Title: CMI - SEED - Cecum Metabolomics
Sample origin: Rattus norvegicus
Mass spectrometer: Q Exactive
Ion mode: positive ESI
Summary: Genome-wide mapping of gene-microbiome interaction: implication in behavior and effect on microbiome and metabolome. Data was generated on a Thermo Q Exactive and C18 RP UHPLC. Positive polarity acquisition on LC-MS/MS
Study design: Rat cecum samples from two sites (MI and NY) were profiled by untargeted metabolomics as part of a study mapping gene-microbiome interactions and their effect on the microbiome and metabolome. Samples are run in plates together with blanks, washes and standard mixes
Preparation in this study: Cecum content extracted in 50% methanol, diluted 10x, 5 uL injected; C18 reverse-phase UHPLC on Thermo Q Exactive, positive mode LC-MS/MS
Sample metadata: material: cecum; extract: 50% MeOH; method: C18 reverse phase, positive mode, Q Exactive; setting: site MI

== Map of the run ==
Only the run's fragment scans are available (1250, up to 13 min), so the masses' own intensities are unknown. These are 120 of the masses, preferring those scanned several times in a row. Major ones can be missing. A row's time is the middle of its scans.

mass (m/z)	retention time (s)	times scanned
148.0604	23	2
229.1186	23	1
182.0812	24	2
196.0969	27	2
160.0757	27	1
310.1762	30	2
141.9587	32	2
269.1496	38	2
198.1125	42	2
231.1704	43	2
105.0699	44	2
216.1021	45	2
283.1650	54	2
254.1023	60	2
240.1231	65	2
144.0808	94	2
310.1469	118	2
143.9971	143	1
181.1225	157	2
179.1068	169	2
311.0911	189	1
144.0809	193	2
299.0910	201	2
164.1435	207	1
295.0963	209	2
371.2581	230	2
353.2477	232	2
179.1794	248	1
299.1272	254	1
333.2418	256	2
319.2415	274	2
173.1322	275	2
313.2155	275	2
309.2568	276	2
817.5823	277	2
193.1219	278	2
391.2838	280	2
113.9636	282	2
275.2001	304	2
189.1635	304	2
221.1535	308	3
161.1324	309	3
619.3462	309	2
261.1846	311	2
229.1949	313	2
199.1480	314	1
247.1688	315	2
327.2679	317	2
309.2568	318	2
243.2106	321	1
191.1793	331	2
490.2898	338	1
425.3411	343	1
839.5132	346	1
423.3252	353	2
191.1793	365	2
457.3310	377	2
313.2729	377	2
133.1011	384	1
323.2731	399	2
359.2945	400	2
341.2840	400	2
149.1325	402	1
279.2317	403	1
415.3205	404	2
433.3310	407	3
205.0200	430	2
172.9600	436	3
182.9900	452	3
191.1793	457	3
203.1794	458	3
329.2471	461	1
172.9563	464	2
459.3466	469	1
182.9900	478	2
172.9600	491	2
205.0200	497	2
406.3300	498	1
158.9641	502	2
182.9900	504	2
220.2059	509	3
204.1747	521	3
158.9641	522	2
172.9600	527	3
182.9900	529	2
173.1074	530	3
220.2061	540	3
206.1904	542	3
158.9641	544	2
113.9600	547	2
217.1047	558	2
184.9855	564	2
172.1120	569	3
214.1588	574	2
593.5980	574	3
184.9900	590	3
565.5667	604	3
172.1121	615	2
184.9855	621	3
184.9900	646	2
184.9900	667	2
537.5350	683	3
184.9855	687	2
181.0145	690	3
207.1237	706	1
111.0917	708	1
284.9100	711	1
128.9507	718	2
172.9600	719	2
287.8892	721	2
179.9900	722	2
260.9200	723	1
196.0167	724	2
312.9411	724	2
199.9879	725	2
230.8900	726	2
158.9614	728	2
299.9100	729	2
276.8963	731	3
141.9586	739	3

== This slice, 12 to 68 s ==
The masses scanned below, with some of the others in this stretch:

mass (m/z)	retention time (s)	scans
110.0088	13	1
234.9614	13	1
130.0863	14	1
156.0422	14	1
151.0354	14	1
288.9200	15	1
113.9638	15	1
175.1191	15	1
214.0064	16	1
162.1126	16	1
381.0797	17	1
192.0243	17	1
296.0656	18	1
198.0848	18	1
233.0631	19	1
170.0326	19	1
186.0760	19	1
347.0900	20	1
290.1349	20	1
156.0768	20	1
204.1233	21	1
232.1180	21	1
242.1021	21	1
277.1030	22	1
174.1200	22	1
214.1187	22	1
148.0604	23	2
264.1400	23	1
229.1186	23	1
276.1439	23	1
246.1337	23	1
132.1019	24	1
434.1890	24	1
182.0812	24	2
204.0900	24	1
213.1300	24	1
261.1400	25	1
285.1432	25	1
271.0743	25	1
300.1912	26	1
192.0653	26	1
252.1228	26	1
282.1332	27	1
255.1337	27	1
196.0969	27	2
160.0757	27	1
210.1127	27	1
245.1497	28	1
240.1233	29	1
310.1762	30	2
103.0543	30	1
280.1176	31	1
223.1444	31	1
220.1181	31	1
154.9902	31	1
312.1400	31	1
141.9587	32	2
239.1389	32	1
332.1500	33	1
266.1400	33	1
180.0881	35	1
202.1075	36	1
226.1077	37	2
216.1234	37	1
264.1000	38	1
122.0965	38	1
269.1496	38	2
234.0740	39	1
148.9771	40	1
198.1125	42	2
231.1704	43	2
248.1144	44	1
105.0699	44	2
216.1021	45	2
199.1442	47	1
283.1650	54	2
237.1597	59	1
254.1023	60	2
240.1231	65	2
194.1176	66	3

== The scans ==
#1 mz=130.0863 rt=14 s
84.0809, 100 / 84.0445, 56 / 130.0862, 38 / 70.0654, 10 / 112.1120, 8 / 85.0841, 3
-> Composition C6H12NO2+; not identified further. Confidence 1.00.
Annotated peaks: 70.0654: C4H8N+ loss of C2H4O2; 84.0445: C4H6NO+ loss of C2H6O; 84.0809: C5H10N+ loss of CH2O2; 130.0862: precursor

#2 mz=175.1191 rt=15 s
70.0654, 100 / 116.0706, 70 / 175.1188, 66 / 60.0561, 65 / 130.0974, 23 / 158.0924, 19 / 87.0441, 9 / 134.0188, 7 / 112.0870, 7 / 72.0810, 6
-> Level 2: Arginine | C6H14N4O2 | [M+H]+ | N=C(N)NCCCC(N)C(=O)O No standard was run, so an isomer is possible.
Annotated peaks: 70.0654: C4H8N+ loss of C2H7N3O2; 72.0810: C4H10N+ loss of C2H5N3O2; 112.0870: C5H10N3+ loss of CH5NO2; 116.0706: C5H10NO2+ loss of CH5N3; 130.0974: C5H12N3O+ loss of CH3NO; 158.0924: C6H12N3O2+ loss of NH3; 175.1188: precursor

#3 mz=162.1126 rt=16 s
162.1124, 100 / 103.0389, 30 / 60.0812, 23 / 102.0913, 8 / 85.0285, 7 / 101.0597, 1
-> Composition C7H16NO3+; not identified further. Confidence 1.00.
Annotated peaks: 60.0812: C3H10N+ loss of C4H6O3; 85.0285: C4H5O2+; 102.0913: C5H12NO+ loss of C2H4O2; 103.0389: C4H7O3+ loss of C3H9N; 162.1124: precursor

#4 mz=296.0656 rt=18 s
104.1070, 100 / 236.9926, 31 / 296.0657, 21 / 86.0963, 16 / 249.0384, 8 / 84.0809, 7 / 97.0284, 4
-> Glycero-3-phosphocholine, C[N+](C)(C)CCOP(=O)([O-])OCC(O)CO; C8H20NO6P, [M+K]+. No standard was run. Confidence 0.94.
Possible structures for C8H20NO6P [M+K]+ (probability): Glycero-3-phosphocholine, C[N+](C)(C)CCOP(=O)([O-])OCC(O)CO: 94%; something else: 6%
Annotated peaks: 84.0809: C5H10N+; 86.0963: C5H12N+; 104.1070: C5H14NO+ choline; 236.9926: C5H11KO6P+ loss of C3H9N; 296.0657: precursor

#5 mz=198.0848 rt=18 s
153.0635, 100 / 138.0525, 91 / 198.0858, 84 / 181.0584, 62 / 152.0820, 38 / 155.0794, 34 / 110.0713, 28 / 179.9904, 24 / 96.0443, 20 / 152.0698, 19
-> Formula C6H13N3O3, ion [M+Na]+. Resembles Citrulline (NC(=O)NCCCC(N)C(=O)O) but not peak for peak; possibly an isomer.
Annotated peaks: 138.0525: C5H9NNaO2+ loss of CH4N2O; 153.0635: C5H10N2NaO2+ loss of CH3NO; 155.0794: C5H12N2NaO2+ loss of HNCO; 181.0584: C6H10N2NaO3+ loss of NH3; 198.0858: precursor

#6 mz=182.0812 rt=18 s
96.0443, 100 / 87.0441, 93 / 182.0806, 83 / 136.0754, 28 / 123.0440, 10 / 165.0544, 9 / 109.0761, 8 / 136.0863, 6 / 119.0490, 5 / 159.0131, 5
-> Composition C9H12NO3+; not identified further. Confidence 1.00.
Possible structures for C9H11NO3 [M+H]+ (probability): 4-(4-oxo-1-pyridinyl)butanoic acid, O=C(O)CCCn1ccc(=O)cc1: 6%; 4-(2-oxo-1-pyridinyl)butanoic acid, O=C(O)CCCn1ccccc1=O: 4%; O=C([O-])CCC[n+]1cccc(O)c1 (in silico): 4%; something else: 86%
Annotated peaks: 87.0441: C4H7O2+ loss of C5H5NO; 96.0443: C5H6NO+ loss of C4H6O2; 119.0490: C8H7O+ loss of CH5NO2; 123.0440: C7H7O2+ loss of C2H5NO; 136.0754: C8H10NO+ loss of CH2O2; 165.0544: C9H9O3+ loss of NH3; 182.0806: precursor

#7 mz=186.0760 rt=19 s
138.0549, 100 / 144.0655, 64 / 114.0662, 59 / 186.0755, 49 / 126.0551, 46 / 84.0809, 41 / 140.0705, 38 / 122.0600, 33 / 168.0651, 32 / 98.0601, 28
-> Composition C8H12NO4+; not identified further. Confidence 1.00.
Possible structures (probability): N-acetylglucosamine, CC(=O)NC1C(O)OC(CO)C(O)C1O as [M+H-2H2O]+: 28%; CC(=O)NC1=CC(O)C(CO)OC1O as [M+H-H2O]+: 7%; CC(=O)NC1C2OCC(O2)C(O)C1O as [M+H-H2O]+: 6%; N-Acetyl-D-Mannosamine, CC(=O)NC(C=O)C(O)C(O)C(O)CO as [M+H-2H2O]+: 5%; CC(=O)NC1C(O)OC2COC1C2O as [M+H-H2O]+: 3%; something else: 51%
Annotated peaks: 84.0809: C5H10N+ loss of C3H2O4; 98.0601: C5H8NO+ loss of C3H4O3; 122.0600: C7H8NO+ loss of CH2O2 + H2O; 126.0551: C6H8NO2+ loss of C2H4O2; 138.0549: C7H8NO2+ loss of CH4O2; 140.0705: C7H10NO2+ loss of CH2O2; 144.0655: C6H10NO3+ loss of C2H2O; 168.0651: C8H10NO3+ loss of H2O; 186.0755: precursor

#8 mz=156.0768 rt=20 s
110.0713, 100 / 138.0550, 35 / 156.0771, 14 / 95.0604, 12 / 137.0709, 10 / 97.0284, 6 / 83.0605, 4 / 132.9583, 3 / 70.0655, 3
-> histidine, NC(Cc1c[nH]cn1)C(=O)O; C6H9N3O2, [M+H]+. No standard was run. Confidence 0.94. Class: Carboxylic acids and derivatives.
Possible structures for C6H9N3O2 [M+H]+ (probability): histidine, NC(Cc1c[nH]cn1)C(=O)O: 94%; something else: 6%
Annotated peaks: 83.0605: C4H7N2+ loss of C2H3NO2; 95.0604: C5H7N2+ loss of CH3NO2; 97.0284: C5H5O2+ loss of CH5N3; 110.0713: C5H8N3+ histidine immonium; 156.0771: precursor

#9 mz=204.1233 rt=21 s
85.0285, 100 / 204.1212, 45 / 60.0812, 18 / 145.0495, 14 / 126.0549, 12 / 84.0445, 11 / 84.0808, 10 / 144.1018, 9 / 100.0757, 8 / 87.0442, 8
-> Composition C9H18NO4+; not identified further. Confidence 1.00.
Annotated peaks: 60.0812: C3H10N+ loss of C6H8O4; 84.0445: C4H6NO+ loss of C5H12O3; 84.0808: C5H10N+ loss of C4H8O4; 85.0285: C4H5O2+ loss of C5H13NO2; 87.0442: C4H7O2+ loss of C5H11NO2; 100.0757: C5H10NO+ loss of C4H8O3; 126.0549: C6H8NO2+; 144.1018: C7H14NO2+ loss of C2H4O2; 145.0495: C6H9O4+ loss of C3H9N; 204.1212: precursor

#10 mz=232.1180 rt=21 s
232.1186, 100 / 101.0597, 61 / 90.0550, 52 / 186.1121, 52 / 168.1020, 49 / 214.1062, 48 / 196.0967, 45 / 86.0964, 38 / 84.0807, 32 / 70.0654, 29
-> Ion C10H18NO5+, likely [M+H]+ of C10H17NO5; structure open. Confidence 0.86.
Annotated peaks: 70.0654: C4H8N+ loss of C6H10O5; 84.0807: C5H10N+ loss of C5H8O5; 86.0964: C5H12N+ loss of C5H6O5; 90.0550: C3H8NO2+ loss of C7H10O3; 101.0597: C5H9O2+ loss of C5H9NO3; 168.1020: C9H14NO2+ loss of CH2O2 + H2O; 186.1121: C9H16NO3+ loss of CH2O2; 196.0967: C10H14NO3+ loss of 2 H2O; 232.1186: precursor

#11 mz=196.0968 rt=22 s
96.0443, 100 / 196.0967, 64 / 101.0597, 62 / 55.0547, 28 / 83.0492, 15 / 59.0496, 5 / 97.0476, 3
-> Composition C10H14NO3+; not identified further. Confidence 0.99.
Annotated peaks: 55.0547: C4H7+ loss of C6H7NO3; 59.0496: C3H7O+ loss of C7H7NO2; 83.0492: C5H7O+ loss of C5H7NO2; 96.0443: C5H6NO+ loss of C5H8O2; 101.0597: C5H9O2+ loss of C5H5NO; 196.0967: precursor

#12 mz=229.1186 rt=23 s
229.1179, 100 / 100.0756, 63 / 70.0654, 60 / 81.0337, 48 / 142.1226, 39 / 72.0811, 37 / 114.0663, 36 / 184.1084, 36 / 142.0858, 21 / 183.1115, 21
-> Composition C10H17N2O4+; not identified further. Confidence 0.99.
Annotated peaks: 70.0654: C4H8N+ loss of C6H9NO4; 72.0811: C4H10N+ loss of C6H7NO4; 81.0337: C5H5O+ loss of C5H12N2O3; 100.0756: C5H10NO+ loss of C5H7NO3; 142.0858: C7H12NO2+ loss of C3H5NO2; 142.1226: C8H16NO+ loss of C2HNO3; 229.1179: precursor

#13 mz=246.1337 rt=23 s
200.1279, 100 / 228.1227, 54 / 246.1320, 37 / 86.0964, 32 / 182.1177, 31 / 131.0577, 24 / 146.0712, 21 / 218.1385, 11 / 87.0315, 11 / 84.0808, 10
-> Composition C11H20NO5+; not identified further. Confidence 1.00. Class: Carboxylic acids and derivatives.
Annotated peaks: 84.0808: C5H10N+ loss of C6H10O5; 86.0964: C5H12N+ loss of C6H8O5; 182.1177: C10H16NO2+ loss of CH2O2 + H2O; 200.1279: C10H18NO3+ loss of CH2O2; 218.1385: C10H20NO4+ loss of CO; 228.1227: C11H18NO4+ loss of H2O; 246.1320: precursor

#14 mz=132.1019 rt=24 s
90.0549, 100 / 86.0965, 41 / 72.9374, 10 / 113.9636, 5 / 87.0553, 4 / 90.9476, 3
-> Ion C6H14NO2+, likely [M+H]+ of C6H13NO2; structure open. Confidence 0.99.
Possible structures for C6H13NO2 [M+H]+ (probability): 2-(propan-2-ylamino)propanoic acid, CC(C)NC(C)C(=O)O: 26%; Leucine, CC(C)CC(N)C(=O)O: 7%; something else: 67%
Annotated peaks: 86.0965: C5H12N+ loss of CH2O2; 90.0549: C3H8NO2+ loss of C3H6

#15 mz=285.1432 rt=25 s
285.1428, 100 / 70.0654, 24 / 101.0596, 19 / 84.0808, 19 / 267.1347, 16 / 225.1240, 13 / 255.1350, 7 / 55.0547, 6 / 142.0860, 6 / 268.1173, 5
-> Ion C13H21N2O5+, likely [M+H]+ of C13H20N2O5; structure open. Confidence 0.71.
Annotated peaks: 55.0547: C4H7+; 70.0654: C4H8N+; 84.0808: C5H10N+; 101.0596: C5H9O2+ loss of C8H12N2O3; 142.0860: C7H12NO2+ loss of C6H9NO3; 225.1240: C11H17N2O3+ loss of C2H4O2; 267.1347: C13H19N2O4+ loss of H2O; 268.1173: C13H18NO5+ loss of NH3; 285.1428: precursor

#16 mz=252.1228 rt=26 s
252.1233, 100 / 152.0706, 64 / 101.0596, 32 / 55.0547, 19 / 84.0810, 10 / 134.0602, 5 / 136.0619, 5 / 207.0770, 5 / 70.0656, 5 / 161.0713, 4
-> Composition C13H18NO4+; not identified further. Confidence 0.99.
Annotated peaks: 55.0547: C4H7+ loss of C9H11NO4; 70.0656: C4H8N+ loss of C9H10O4; 84.0810: C5H10N+ loss of C8H8O4; 101.0596: C5H9O2+ loss of C8H9NO2; 134.0602: C8H8NO+ loss of C5H10O3; 152.0706: C8H10NO2+ loss of C5H8O2; 252.1233: precursor

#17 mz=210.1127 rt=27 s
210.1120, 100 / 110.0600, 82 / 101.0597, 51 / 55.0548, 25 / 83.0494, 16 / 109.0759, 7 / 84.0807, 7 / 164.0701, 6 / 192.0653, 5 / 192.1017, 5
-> Composition C11H16NO3+; not identified further. Confidence 0.99.
Possible structures for C11H15NO3 [M+H]+ (probability): 5-(4-methyl-2-oxo-1-pyridinyl)pentanoic acid, Cc1ccn(CCCCC(=O)O)c(=O)c1: 6%; 5-(3-methyl-2-oxo-1-pyridinyl)pentanoic acid, Cc1cccn(CCCCC(=O)O)c1=O: 4%; something else: 90%
Annotated peaks: 55.0548: C4H7+ loss of C7H9NO3; 83.0494: C5H7O+ loss of C6H9NO2; 84.0807: C5H10N+ loss of C6H6O3; 101.0597: C5H9O2+ loss of C6H7NO; 110.0600: C6H8NO+ loss of C5H8O2; 164.0701: C9H10NO2+ loss of C2H6O; 192.1017: C11H14NO2+ loss of H2O; 210.1120: precursor

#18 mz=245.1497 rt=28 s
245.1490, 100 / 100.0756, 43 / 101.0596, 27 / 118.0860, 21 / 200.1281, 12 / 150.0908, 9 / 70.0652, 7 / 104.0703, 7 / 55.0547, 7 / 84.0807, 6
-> Composition C11H21N2O4+; not identified further. Confidence 1.00. Class: Carboxylic acids and derivatives.
Annotated peaks: 55.0547: C4H7+ loss of C7H14N2O4; 70.0652: C4H8N+ loss of C7H13NO4; 84.0807: C5H10N+ loss of C6H11NO4; 100.0756: C5H10NO+ loss of C6H11NO3; 101.0596: C5H9O2+ loss of C6H12N2O2; 104.0703: C4H10NO2+ loss of C7H11NO2; 118.0860: C5H12NO2+ loss of C6H9NO2; 150.0908: C9H12NO+; 200.1281: C10H18NO3+ loss of CH3NO; 245.1490: precursor

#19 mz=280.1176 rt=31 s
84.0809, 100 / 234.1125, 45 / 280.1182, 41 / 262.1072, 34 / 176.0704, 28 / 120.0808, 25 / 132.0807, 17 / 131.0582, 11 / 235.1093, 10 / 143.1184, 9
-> Composition C14H18NO5+; not identified further. Confidence 0.93.
Annotated peaks: 84.0809: C5H10N+ loss of C9H8O5; 120.0808: C8H10N+ loss of C6H8O5; 132.0807: C9H10N+ loss of C5H8O5; 176.0704: C10H10NO2+ loss of C4H8O3; 234.1125: C13H16NO3+ loss of CH2O2; 262.1072: C14H16NO4+ loss of H2O; 280.1182: precursor

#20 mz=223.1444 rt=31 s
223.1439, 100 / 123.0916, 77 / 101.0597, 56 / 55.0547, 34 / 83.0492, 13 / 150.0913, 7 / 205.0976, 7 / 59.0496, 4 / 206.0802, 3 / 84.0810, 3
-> Best ion formula, uncertain: C12H19N2O2+. Confidence 0.84.
Annotated peaks: 55.0547: C4H7+ loss of C8H12N2O2; 59.0496: C3H7O+ loss of C9H12N2O; 83.0492: C5H7O+ loss of C7H12N2O; 84.0810: C5H10N+ loss of C7H9NO2; 101.0597: C5H9O2+ loss of C7H10N2; 123.0916: C7H11N2+ loss of C5H8O2; 150.0913: C9H12NO+ loss of C3H7NO; 223.1439: precursor

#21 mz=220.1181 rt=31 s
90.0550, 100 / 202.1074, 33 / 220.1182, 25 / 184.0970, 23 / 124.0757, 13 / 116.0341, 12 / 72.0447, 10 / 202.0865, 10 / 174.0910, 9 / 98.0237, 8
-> [M+H]+, C9H17NO5, CC(C)(CO)C(O)C(=O)NCCC(=O)O, pantothenic acid [level 2].
Annotated peaks: 72.0447: C3H6NO+ loss of C6H12O4; 90.0550: C3H8NO2+ loss of C6H10O3; 98.0237: C4H4NO2+; 116.0341: C4H6NO3+ loss of C5H12O2; 124.0757: C7H10NO+; 184.0970: C9H14NO3+ loss of 2 H2O; 202.1074: C9H16NO4+ loss of H2O; 220.1182: precursor

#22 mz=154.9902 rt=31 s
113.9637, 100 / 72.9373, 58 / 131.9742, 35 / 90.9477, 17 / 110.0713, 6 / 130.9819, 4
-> Likely inorganic or metal-containing ion. Confidence 0.80.

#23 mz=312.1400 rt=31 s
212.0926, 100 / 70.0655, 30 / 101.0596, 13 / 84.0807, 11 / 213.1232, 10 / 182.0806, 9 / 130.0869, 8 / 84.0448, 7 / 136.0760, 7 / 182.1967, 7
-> Low-mass fragments fit 136.0760 C8H10NO+, 101.0596 C5H9O2+, 84.0807 C5H10N+, 84.0448 C4H6NO+, 70.0655 C4H8N+. Formula: undetermined. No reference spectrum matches.

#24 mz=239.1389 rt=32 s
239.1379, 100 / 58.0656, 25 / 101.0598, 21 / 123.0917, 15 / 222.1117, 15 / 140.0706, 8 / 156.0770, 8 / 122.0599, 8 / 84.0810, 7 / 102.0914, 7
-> Composition C12H19N2O3+; not identified further. Confidence 0.98.
Annotated peaks: 58.0656: C3H8N+ loss of C9H11NO3; 84.0810: C5H10N+ loss of C7H9NO3; 101.0598: C5H9O2+ loss of C7H10N2O; 102.0914: C5H12NO+ loss of C7H7NO2; 122.0599: C7H8NO+ loss of C5H11NO2; 123.0917: C7H11N2+ loss of C5H8O3; 140.0706: C7H10NO2+ loss of C5H9NO; 222.1117: C12H16NO3+ loss of NH3; 239.1379: precursor

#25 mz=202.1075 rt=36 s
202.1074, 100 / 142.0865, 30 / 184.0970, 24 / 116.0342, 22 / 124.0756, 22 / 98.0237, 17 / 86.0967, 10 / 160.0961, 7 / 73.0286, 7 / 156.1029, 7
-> Comes out with scan 21, and the two masses fit one molecule, C9H17NO5, as [M+H]+ there and [M+H-H2O]+ here. So this ion is probably C9H16NO4+.
Annotated peaks: 73.0286: C3H5O2+ loss of C6H11NO2; 86.0967: C5H12N+ loss of C4H4O4; 98.0237: C4H4NO2+ loss of C5H12O2; 116.0342: C4H6NO3+ loss of C5H10O; 124.0756: C7H10NO+ loss of C2H6O3; 142.0865: C7H12NO2+ loss of C2H4O2; 156.1029: C8H14NO2+ loss of CH2O2; 160.0961: C7H14NO3+ loss of C2H2O; 184.0970: C9H14NO3+ loss of H2O; 202.1074: precursor

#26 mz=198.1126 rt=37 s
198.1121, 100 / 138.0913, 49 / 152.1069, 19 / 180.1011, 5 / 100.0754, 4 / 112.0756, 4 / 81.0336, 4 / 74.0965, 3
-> Composition C10H16NO3+; not identified further. Confidence 1.00.
Annotated peaks: 74.0965: C4H12N+ loss of C6H4O3; 81.0336: C5H5O+ loss of C5H11NO2; 100.0754: C5H10NO+ loss of C5H6O2; 112.0756: C6H10NO+ loss of C4H6O2; 138.0913: C8H12NO+ loss of C2H4O2; 152.1069: C9H14NO+ loss of CH2O2; 180.1011: C10H14NO2+ loss of H2O; 198.1121: precursor

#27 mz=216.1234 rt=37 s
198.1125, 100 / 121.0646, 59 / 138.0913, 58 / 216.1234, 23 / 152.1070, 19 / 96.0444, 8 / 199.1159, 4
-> Ion C10H18NO4+, likely [M+H]+ of C10H17NO4; structure open. Confidence 0.94.
Annotated peaks: 96.0444: C5H6NO+ loss of C5H12O3; 121.0646: C8H9O+; 138.0913: C8H12NO+ loss of C2H6O3; 152.1070: C9H14NO+ loss of CH2O2 + H2O; 198.1125: C10H16NO3+ loss of H2O; 216.1234: precursor

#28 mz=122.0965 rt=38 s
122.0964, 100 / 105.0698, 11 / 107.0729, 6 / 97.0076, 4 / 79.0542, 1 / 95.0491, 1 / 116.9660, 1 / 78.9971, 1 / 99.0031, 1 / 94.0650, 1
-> Composition C8H12N+; not identified further. Confidence 1.00.
Possible structures for C8H11N [M+H]+ (probability): 2,6-Xylidine, Cc1cccc(C)c1N: 12%; something else: 88%
Annotated peaks: 79.0542: C6H7+ loss of C2H5N; 94.0650: C6H8N+ loss of C2H4; 105.0698: C8H9+ loss of NH3; 107.0729: C7H9N+•; 122.0964: precursor

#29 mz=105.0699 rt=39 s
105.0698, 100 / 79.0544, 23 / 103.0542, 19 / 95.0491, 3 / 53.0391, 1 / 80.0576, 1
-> Composition C8H9+; not identified further. Confidence 1.00.
Annotated peaks: 53.0391: C4H5+ loss of C4H4; 79.0544: C6H7+ loss of C2H2; 105.0698: precursor

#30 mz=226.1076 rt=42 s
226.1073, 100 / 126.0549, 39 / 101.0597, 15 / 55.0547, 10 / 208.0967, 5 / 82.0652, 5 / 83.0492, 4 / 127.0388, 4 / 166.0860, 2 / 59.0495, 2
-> Ion C11H16NO4+, likely [M+H]+ of C11H15NO4; structure open. Confidence 0.95.
Possible structures for C11H15NO4 [M+H]+ (probability): 5-(3-hydroxy-2-methyl-4-oxo-1-pyridinyl)pentanoic acid, Cc1c(O)c(=O)ccn1CCCCC(=O)O: 17%; Cc1cc(O)cc(=O)n1CCCCC(=O)O (in silico): 6%; something else: 77%
Annotated peaks: 55.0547: C4H7+ loss of C7H9NO4; 82.0652: C5H8N+ loss of C6H8O4; 83.0492: C5H7O+ loss of C6H9NO3; 101.0597: C5H9O2+ loss of C6H7NO2; 126.0549: C6H8NO2+ loss of C5H8O2; 127.0388: C6H7O3+ loss of C5H9NO; 166.0860: C9H12NO2+ loss of C2H4O2; 208.0967: C11H14NO3+ loss of H2O; 226.1073: precursor

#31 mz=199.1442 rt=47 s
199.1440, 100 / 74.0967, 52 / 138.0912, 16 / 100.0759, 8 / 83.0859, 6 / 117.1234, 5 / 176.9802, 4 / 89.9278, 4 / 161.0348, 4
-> Composition C10H19N2O2+; not identified further. Confidence 0.97.
Annotated peaks: 74.0967: C4H12N+ loss of C6H7NO2; 83.0859: C6H11+ loss of C4H8N2O2; 100.0759: C5H10NO+ loss of C5H9NO; 138.0912: C8H12NO+ loss of C2H7NO; 199.1440: precursor

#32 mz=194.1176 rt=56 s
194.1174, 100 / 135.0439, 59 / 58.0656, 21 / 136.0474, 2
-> Ion C11H16NO2+, likely [M+H]+ of C11H15NO2; structure open. Confidence 0.93.
Possible structures for C11H15NO2 [M+H]+ (probability): 1,3-Benzodioxolylbutanamine, CCC(N)Cc1ccc2c(c1)OCO2: 12%; 3-[[ethyl(methyl)amino]methyl]benzoic acid, CCN(C)Cc1cccc(C(=O)O)c1: 5%; something else: 83%
Annotated peaks: 58.0656: C3H8N+ loss of C8H8O2; 135.0439: C8H7O2+ loss of C3H9N; 194.1174: precursor

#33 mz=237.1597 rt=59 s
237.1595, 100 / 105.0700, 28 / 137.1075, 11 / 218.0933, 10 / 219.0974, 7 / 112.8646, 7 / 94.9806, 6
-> Composition C13H21N2O2+; not identified further. Confidence 0.98.
Annotated peaks: 105.0700: C8H9+ loss of C5H12N2O2; 137.1075: C8H13N2+ loss of C5H8O2; 237.1595: precursor

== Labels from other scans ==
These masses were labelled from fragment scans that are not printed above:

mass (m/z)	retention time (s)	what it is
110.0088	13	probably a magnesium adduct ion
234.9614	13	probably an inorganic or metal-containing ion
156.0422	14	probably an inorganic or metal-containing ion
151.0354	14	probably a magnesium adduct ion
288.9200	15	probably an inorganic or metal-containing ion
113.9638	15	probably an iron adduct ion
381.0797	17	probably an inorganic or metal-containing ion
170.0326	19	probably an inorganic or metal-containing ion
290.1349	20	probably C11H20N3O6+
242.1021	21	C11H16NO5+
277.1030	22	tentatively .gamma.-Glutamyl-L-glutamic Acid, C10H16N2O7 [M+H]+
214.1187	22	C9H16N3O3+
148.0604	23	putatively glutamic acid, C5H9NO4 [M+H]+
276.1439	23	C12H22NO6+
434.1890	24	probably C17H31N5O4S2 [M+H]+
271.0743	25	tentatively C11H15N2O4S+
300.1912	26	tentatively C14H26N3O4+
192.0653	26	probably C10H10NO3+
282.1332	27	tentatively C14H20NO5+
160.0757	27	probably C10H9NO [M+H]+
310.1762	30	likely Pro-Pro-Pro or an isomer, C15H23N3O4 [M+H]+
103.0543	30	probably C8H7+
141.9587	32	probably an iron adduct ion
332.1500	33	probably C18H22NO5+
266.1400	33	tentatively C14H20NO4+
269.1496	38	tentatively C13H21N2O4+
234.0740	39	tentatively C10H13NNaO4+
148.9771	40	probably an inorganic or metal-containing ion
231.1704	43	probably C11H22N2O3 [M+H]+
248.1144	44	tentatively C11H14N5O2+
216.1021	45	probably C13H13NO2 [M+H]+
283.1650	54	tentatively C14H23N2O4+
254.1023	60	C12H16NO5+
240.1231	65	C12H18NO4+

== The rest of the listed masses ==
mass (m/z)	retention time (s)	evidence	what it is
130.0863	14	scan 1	C6H12NO2+
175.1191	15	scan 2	putatively Arginine, C6H14N4O2 [M+H]+
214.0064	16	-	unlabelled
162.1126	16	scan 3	C7H16NO3+
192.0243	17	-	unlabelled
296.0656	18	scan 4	Glycero-3-phosphocholine, C8H20NO6P [M+K]+
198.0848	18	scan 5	tentatively Citrulline or an isomer, C6H13N3O3 [M+Na]+
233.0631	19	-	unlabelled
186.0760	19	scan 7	C8H12NO4+
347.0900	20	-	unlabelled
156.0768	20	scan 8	histidine, C6H9N3O2 [M+H]+
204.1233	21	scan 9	C9H18NO4+
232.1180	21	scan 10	probably C10H17NO5 [M+H]+
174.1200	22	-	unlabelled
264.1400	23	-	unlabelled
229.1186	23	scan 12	C10H17N2O4+
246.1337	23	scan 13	C11H20NO5+
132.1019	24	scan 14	probably C6H13NO2 [M+H]+
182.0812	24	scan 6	C9H12NO3+
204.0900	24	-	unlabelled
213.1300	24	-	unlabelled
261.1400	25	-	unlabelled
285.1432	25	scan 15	probably C13H20N2O5 [M+H]+
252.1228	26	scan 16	C13H18NO4+
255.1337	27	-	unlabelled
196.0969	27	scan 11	C10H14NO3+
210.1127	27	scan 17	C11H16NO3+
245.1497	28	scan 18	C11H21N2O4+
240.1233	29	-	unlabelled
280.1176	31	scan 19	C14H18NO5+
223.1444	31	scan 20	tentatively C12H19N2O2+
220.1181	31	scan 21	putatively pantothenic acid, C9H17NO5 [M+H]+
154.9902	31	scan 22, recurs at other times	probably an inorganic or metal-containing ion (perhaps background, or a peak's tail)
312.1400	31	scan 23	unlabelled
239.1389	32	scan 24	C12H19N2O3+
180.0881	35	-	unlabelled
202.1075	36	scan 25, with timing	probably [M+H-H2O]+ of the molecule that gives 220.1181 (putatively pantothenic acid)
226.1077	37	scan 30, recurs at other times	probably C11H15NO4 [M+H]+ (perhaps background, or a peak's tail)
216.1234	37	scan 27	probably C10H17NO4 [M+H]+
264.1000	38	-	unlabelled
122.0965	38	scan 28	C8H12N+
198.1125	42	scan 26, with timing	probably [M+H-H2O]+ of the molecule that gives 216.1234 (C10H17NO4)
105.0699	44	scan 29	C8H9+
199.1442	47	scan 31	C10H19N2O2+
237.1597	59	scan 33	C13H21N2O2+
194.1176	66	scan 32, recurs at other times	probably C11H15NO2 [M+H]+ (perhaps background, or a peak's tail)

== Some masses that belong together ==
- At 31 s, 2 masses probably come from one molecule, putatively pantothenic acid (C9H17NO5): 220.1181 [M+H]+ and 202.1075 [M+H-H2O]+.
- At 37 s, 2 masses probably come from one molecule, C10H17NO4: 216.1234 [M+H]+ and 198.1125 [M+H-H2O]+.